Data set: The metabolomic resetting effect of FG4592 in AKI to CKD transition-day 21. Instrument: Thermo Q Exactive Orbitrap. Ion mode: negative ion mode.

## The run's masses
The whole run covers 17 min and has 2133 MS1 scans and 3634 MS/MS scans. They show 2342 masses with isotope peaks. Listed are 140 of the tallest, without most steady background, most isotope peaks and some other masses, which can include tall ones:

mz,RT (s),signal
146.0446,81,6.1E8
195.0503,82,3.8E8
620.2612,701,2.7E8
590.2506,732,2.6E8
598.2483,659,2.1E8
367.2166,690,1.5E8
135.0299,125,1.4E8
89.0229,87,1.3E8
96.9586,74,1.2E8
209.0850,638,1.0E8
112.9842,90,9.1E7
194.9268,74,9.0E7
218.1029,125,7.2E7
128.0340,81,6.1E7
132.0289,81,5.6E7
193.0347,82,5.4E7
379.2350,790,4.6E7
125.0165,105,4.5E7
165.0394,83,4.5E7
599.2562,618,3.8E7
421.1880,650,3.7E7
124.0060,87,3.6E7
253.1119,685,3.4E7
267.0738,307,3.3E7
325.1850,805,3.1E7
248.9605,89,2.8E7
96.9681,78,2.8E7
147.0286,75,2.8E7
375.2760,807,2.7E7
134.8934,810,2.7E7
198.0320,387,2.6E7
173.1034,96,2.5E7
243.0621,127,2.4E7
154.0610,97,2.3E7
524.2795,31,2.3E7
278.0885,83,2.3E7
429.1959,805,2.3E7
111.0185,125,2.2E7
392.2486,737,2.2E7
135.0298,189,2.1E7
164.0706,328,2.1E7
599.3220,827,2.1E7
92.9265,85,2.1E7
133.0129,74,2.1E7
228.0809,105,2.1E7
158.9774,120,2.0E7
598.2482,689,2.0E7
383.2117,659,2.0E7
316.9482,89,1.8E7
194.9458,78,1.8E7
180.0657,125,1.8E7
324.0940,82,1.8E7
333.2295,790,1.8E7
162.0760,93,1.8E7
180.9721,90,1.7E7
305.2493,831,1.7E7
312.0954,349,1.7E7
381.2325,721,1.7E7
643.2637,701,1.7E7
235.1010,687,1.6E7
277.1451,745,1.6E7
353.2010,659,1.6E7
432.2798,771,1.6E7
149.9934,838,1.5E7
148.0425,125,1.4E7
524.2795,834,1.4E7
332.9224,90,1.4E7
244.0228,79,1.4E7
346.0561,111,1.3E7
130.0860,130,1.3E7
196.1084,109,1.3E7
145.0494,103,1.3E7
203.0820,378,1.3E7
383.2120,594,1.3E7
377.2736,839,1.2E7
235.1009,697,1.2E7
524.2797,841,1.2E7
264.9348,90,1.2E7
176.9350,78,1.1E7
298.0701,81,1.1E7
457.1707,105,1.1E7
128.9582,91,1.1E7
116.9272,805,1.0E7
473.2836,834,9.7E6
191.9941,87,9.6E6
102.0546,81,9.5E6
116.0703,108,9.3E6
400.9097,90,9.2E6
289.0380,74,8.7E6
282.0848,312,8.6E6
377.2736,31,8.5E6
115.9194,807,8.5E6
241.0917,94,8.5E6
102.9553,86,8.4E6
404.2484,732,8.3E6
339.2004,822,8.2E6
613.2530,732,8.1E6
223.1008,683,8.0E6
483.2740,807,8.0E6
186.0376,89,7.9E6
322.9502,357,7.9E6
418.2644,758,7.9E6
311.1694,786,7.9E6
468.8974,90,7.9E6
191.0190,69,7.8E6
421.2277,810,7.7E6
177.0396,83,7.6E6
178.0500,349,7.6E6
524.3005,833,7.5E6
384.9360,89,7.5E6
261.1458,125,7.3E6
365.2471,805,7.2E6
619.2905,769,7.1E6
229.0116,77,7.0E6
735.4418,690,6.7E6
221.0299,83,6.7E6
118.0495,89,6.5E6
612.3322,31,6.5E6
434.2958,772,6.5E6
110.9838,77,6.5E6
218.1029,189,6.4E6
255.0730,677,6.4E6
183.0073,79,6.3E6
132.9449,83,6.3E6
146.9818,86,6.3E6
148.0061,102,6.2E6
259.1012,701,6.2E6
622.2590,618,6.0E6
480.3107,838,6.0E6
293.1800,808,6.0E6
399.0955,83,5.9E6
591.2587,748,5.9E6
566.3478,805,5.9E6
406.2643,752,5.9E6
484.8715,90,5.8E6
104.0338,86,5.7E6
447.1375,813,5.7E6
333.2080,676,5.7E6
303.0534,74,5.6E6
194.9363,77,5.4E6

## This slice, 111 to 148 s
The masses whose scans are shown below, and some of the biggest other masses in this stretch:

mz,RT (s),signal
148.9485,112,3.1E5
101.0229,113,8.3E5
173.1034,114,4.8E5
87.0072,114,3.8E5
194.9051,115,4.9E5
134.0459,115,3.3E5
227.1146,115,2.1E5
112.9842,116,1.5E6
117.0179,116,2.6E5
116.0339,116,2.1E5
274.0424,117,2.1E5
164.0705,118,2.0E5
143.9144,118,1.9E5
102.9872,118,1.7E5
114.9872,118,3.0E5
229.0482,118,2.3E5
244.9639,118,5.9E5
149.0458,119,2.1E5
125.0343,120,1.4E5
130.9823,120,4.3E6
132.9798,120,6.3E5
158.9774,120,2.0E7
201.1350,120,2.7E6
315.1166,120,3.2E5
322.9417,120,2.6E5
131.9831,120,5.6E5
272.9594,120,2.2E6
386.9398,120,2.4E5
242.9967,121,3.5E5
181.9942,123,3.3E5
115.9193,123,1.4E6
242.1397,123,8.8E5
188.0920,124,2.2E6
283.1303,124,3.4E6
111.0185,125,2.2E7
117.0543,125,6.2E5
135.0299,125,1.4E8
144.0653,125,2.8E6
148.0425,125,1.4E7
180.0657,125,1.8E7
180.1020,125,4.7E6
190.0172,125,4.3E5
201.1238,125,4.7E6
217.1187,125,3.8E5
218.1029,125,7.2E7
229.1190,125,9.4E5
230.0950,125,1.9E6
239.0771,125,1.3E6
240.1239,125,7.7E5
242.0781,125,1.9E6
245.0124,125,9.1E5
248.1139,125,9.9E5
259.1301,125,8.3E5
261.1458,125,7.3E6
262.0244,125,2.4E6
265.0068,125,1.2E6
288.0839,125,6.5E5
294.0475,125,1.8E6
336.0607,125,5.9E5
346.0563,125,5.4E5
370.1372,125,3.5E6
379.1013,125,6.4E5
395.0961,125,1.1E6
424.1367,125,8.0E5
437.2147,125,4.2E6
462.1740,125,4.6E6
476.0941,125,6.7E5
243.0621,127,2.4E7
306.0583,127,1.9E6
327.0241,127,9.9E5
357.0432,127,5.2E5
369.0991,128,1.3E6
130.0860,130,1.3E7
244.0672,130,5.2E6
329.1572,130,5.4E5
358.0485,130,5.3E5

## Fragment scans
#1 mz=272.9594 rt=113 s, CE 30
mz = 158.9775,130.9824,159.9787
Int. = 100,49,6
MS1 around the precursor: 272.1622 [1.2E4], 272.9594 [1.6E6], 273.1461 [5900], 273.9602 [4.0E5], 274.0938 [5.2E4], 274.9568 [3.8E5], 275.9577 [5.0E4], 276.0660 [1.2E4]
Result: Reads as inorganic or metal-containing ion.

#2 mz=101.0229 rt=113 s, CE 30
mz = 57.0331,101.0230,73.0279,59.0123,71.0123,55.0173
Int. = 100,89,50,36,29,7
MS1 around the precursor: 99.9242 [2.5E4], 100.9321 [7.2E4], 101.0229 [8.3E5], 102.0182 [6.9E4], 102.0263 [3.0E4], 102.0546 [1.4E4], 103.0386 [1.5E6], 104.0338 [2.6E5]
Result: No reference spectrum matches. No formula scored well. Precursor loses CO to 73.0279, CH2O to 71.0123, C2H2O to 59.0123, CO2 to 57.0331. Small ions: 73.0279 C3H5O2-, 71.0123 C3H3O2-, 59.0123 C2H3O2-, 57.0331 C3H5O-, 55.0173 C3H3O-.

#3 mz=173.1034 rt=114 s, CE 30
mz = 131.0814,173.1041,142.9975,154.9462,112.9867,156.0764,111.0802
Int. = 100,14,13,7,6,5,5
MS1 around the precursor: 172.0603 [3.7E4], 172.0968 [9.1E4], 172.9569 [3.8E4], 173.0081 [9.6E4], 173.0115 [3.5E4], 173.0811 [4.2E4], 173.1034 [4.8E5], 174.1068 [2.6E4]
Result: Ion formula C6H13N4O2-; adduct and structure open. Likely class: Carboxylic acids and derivatives.
Peak formulas, by exact mass:
  131.0814 C5H11N2O2- (loss of CH2N2)
  156.0764 C6H10N3O2- (loss of NH3)
  173.1041 precursor

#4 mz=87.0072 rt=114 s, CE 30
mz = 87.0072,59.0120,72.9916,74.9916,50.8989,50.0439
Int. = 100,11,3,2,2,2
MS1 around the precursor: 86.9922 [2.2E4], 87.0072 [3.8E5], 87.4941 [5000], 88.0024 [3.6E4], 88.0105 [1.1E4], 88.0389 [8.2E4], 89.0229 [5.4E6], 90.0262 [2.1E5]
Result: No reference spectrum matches. No formula scored well. Precursor loses CO to 59.0120. Small ions: 72.9916 C2HO3-, 59.0120 C2H3O2-.

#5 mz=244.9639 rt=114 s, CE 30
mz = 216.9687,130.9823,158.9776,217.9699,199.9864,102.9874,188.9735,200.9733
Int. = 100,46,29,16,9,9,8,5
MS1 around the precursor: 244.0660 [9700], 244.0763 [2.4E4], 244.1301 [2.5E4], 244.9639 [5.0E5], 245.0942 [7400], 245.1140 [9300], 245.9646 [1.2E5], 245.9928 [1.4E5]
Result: Reads as inorganic or metal-containing ion.

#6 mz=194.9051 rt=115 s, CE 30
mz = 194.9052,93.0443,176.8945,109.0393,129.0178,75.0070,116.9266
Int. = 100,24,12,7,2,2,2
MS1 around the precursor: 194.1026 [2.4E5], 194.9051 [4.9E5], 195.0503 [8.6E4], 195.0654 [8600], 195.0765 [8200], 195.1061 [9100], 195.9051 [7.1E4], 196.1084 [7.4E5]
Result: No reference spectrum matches. No formula scored well. Precursor loses H2O to 176.8945.

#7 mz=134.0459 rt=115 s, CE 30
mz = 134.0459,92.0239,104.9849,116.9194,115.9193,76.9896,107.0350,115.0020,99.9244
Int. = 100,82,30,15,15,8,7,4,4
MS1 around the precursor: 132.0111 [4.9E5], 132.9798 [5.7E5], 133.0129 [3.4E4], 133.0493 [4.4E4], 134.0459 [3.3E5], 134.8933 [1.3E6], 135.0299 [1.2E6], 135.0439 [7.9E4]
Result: Tentative composition C4H8NO4-. This ion alone may not settle the call. Some main peaks are unassigned, so the spectrum may be mixed.

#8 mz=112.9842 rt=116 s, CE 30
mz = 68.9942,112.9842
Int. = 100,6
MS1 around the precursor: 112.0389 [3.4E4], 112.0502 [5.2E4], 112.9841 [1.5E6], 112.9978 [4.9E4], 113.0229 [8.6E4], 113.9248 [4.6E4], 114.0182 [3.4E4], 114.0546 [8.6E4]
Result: Likely Trifluoroacetic acid, O=C(O)C(F)(F)F (C2HF3O2, [M-H]-).
Peak formulas, by exact mass:
  68.9942 CF3- (loss of CO2)
  112.9842 precursor
Chance of each structure for C2HF3O2 [M-H]-:
  Trifluoroacetic acid, O=C(O)C(F)(F)F, p=82%
  not listed, p=18%

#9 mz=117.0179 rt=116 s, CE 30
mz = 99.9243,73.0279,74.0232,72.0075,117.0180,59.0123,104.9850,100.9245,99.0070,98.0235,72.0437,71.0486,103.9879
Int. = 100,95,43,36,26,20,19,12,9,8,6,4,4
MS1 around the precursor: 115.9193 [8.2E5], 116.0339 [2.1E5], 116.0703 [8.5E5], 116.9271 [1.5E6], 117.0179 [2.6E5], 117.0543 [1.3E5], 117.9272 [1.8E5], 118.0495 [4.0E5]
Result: Ion formula C4H5O4-; adduct and structure open. This scan alone may not settle the call. The spectrum may be mixed.

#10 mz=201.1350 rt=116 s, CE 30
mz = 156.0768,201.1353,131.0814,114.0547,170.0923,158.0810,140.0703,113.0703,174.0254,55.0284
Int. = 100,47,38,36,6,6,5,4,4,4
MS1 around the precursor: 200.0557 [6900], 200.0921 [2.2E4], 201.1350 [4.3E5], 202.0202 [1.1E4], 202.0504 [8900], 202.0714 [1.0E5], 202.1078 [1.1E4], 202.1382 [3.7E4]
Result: Ion C8H17N4O2-, likely [M-H]- of C8H18N4O2; structure open.
Peak formulas, by exact mass:
  55.0284 C2H3N2- (loss of C6H14N2O2)
  113.0703 C5H9N2O- (loss of C3H8N2O)
  114.0547 C5H8NO2- (loss of C3H9N3)
  131.0814 C5H11N2O2- (loss of C3H6N2)
  140.0703 C7H10NO2- (loss of CH7N3)
  156.0768 C6H10N3O2- (loss of C2H7N)
  170.0923 C7H12N3O2- (loss of CH5N)
  201.1353 precursor
Chance of each structure for C8H18N4O2 [M-H]-:
  N,N-dimethylarginine, [H]N=C(NCCCC(N)C(=O)O)N(C)C, p=14%
  not listed, p=86%

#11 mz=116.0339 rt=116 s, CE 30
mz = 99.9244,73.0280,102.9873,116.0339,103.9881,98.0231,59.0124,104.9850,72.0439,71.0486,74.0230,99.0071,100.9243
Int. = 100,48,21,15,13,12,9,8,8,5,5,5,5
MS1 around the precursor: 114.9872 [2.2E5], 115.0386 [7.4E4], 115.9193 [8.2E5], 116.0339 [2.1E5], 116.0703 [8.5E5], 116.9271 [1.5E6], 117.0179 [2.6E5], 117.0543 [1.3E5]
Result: Ion C4H6NO3-, likely [M-H]- of C4H7NO3; structure open. The spectrum may be mixed.

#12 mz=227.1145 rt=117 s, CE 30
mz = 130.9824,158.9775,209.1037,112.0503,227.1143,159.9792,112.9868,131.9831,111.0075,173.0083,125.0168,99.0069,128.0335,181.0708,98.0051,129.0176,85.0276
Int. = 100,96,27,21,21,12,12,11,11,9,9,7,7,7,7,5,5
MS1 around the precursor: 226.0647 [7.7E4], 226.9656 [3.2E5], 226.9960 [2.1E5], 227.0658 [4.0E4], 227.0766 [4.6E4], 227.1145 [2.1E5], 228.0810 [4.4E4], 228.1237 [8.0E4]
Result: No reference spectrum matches. No formula scored well. The spectrum may be mixed.

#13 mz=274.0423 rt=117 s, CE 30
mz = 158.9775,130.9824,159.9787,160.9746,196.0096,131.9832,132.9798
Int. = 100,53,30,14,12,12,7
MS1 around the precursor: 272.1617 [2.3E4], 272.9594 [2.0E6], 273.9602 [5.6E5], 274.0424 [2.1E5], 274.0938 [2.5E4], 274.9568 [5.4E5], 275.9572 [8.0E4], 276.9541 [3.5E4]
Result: Reads as inorganic or metal-containing ion. The spectrum may be mixed.

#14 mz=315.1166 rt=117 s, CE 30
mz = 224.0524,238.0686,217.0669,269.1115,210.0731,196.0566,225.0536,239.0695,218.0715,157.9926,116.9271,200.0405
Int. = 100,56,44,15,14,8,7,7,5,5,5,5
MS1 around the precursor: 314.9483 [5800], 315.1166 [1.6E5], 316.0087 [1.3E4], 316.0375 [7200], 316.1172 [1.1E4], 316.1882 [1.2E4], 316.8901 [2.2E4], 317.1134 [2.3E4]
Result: Tentative composition C11H18F3N2O5-. This ion alone may not settle the call.
Peak formulas, by exact mass:
  210.0731 C8H11F3NO2- (loss of C3H7NO3)
  224.0524 C8H9F3NO3- (loss of C3H9NO2)
  238.0686 C9H11F3NO3- (loss of C2H7NO2)
  269.1115 C10H16F3N2O3- (loss of CH2O2)

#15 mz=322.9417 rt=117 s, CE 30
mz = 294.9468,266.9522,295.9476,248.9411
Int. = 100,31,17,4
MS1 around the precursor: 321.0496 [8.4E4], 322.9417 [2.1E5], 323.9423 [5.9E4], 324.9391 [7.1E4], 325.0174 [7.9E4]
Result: Reads as inorganic or metal-containing ion.

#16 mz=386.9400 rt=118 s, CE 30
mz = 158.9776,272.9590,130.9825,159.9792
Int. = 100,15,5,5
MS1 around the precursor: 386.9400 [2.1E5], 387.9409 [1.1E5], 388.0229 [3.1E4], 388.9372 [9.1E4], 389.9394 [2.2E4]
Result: Reads as inorganic or metal-containing ion.

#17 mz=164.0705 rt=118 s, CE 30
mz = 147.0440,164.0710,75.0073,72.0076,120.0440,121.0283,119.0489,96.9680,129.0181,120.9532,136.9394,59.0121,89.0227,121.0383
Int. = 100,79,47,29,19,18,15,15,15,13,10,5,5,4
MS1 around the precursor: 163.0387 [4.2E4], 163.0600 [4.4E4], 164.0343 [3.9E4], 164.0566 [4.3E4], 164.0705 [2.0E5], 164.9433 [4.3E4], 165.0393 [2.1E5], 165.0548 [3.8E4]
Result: [M-H]- of C9H11NO2; probably Phenylalanine, NC(Cc1ccccc1)C(=O)O or a near isomer.
Peak formulas, by exact mass:
  59.0121 C2H3O2- (loss of C7H7N)
  72.0076 C2H2NO2- (loss of C7H8)
  119.0489 C8H7O- (loss of CH3NO)
  120.0440 C7H6NO- (loss of C2H4O)
  121.0283 C7H5O2- (loss of C2H5N)
  147.0440 C9H7O2- (loss of NH3)
  164.0710 precursor
Chance of each structure for C9H11NO2 [M-H]-:
  Phenylalanine, NC(Cc1ccccc1)C(=O)O, p=47%
  not listed, p=53%

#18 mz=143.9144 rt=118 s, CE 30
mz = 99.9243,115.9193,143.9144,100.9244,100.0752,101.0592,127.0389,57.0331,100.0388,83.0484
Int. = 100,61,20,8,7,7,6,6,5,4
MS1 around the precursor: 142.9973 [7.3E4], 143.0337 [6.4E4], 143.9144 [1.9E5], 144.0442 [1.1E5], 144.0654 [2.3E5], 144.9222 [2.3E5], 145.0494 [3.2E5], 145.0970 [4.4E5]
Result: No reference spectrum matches. No formula scored well. Precursor loses CO to 115.9193, CO2 to 99.9243. The spectrum may be mixed.

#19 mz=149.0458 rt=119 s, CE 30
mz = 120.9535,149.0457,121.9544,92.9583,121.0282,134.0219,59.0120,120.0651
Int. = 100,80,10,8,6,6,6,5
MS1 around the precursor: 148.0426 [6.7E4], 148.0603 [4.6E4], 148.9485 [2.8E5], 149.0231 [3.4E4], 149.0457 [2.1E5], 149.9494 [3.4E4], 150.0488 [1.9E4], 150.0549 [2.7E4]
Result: Tentative composition C6H5N4O-. This scan alone may not settle the call. Some main peaks are unassigned, so the spectrum may be mixed. The spectrum may be mixed.

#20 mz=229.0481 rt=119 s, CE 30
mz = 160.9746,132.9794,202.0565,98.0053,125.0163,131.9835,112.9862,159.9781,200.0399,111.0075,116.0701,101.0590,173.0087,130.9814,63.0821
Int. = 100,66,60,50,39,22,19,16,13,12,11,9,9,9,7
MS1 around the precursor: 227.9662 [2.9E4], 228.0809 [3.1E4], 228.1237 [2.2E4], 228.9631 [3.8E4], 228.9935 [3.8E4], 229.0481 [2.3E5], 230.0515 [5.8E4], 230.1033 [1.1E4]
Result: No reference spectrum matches. No formula scored well. Small ions: 111.0075 C5H3O3-.

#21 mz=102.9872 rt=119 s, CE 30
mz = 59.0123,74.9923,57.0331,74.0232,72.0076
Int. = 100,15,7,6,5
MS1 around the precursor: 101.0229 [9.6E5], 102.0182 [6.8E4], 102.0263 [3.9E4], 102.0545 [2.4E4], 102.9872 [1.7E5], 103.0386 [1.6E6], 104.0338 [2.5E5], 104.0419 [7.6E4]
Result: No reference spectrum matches. No formula scored well. The spectrum may be mixed.

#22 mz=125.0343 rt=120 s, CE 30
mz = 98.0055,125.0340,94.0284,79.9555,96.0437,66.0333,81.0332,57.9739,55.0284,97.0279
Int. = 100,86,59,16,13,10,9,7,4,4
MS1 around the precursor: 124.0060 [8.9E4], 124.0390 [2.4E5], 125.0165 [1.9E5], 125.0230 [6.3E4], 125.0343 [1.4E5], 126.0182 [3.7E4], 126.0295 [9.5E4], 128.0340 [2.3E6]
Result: Tentative composition C5H5N2O2-. The spectrum may be mixed.

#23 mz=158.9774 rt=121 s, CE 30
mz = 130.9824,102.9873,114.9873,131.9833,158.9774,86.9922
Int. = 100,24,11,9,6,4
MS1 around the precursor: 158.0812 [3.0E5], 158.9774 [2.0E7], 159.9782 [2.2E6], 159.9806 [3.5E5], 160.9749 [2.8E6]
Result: Likely magnesium adduct ion: MgC3H3O6-.

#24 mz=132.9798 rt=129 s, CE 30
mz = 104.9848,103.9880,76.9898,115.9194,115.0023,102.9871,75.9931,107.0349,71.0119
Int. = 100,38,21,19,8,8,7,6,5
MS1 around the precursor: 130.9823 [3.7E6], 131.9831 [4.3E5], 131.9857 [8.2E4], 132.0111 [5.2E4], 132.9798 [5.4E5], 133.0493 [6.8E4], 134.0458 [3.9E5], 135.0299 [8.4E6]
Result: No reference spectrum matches. No formula scored well. Precursor loses CO to 104.9848.

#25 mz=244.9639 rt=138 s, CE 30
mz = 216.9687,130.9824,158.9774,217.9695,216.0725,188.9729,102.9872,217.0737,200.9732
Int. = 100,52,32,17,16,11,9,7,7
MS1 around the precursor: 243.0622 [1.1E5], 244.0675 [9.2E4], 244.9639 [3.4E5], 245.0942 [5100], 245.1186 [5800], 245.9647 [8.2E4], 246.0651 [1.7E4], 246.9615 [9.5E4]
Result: Reads as inorganic or metal-containing ion.

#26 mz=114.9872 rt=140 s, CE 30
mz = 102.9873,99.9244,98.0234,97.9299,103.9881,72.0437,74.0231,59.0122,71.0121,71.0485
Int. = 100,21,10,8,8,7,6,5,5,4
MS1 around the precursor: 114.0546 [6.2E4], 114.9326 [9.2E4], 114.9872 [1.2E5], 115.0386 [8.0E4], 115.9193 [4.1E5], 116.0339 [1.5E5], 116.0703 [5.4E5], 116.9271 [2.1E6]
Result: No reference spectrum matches. No formula scored well. The spectrum may be mixed.

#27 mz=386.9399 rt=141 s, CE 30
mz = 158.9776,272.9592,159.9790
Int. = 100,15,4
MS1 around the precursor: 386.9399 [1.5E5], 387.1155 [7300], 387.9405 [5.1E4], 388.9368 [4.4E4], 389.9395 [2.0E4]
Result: Reads as inorganic or metal-containing ion.

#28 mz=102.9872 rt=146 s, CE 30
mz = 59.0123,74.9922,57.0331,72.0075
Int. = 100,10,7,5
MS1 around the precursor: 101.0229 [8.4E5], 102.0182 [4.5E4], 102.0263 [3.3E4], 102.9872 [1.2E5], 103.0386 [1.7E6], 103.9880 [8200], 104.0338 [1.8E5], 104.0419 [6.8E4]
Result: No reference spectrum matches. No formula scored well. The spectrum may be mixed.

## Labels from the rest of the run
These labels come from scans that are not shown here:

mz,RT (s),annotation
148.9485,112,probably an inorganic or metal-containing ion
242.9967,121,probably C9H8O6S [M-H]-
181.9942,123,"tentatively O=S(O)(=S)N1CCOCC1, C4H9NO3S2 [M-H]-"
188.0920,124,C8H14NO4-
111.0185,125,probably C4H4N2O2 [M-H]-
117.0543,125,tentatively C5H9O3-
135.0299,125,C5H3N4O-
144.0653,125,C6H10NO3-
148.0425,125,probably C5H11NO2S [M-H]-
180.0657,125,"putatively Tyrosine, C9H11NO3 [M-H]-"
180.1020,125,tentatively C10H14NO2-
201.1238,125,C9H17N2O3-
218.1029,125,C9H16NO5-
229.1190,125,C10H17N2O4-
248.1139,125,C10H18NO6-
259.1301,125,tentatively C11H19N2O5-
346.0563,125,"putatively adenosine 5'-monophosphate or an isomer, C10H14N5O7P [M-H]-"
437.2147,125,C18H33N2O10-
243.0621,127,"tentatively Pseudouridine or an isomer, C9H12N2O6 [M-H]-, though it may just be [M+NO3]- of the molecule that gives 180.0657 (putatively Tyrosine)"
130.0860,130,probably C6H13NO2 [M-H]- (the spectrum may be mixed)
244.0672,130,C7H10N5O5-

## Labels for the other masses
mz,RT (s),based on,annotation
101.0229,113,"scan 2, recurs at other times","no label (perhaps background, or a peak's tail)"
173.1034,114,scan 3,C6H13N4O2-
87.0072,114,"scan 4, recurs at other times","no label (perhaps background, or a peak's tail)"
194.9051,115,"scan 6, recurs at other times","no label (perhaps background, or a peak's tail)"
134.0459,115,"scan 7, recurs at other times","tentatively C4H8NO4- (the spectrum may be mixed) (perhaps background, or a peak's tail)"
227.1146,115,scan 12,no label
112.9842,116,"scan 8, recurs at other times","likely Trifluoroacetic acid, C2HF3O2 [M-H]-, usually a lab contaminant (perhaps background, or a peak's tail)"
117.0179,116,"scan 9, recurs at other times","probably C4H5O4- (the spectrum may be mixed) (perhaps background, or a peak's tail)"
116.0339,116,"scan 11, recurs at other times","probably C4H7NO3 [M-H]- (the spectrum may be mixed) (perhaps background, or a peak's tail)"
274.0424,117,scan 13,probably an inorganic or metal-containing ion
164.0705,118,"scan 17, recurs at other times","likely Phenylalanine or an isomer, C9H11NO2 [M-H]- (perhaps background, or a peak's tail)"
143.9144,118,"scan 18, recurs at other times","no label (perhaps background, or a peak's tail)"
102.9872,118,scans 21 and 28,no label
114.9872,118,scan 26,no label
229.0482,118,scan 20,no label
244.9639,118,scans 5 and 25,probably an inorganic or metal-containing ion
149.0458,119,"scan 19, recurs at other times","tentatively C6H5N4O- (the spectrum may be mixed) (perhaps background, or a peak's tail)"
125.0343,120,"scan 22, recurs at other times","tentatively C5H5N2O2- (the spectrum may be mixed) (perhaps background, or a peak's tail)"
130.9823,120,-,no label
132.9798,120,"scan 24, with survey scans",probably an isotope peak of 130.9823
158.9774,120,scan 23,probably a magnesium adduct ion
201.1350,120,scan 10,probably C8H18N4O2 [M-H]-
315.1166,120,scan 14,tentatively C11H18F3N2O5-
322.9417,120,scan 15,probably an inorganic or metal-containing ion
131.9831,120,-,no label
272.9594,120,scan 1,probably an inorganic or metal-containing ion
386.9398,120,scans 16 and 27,probably an inorganic or metal-containing ion
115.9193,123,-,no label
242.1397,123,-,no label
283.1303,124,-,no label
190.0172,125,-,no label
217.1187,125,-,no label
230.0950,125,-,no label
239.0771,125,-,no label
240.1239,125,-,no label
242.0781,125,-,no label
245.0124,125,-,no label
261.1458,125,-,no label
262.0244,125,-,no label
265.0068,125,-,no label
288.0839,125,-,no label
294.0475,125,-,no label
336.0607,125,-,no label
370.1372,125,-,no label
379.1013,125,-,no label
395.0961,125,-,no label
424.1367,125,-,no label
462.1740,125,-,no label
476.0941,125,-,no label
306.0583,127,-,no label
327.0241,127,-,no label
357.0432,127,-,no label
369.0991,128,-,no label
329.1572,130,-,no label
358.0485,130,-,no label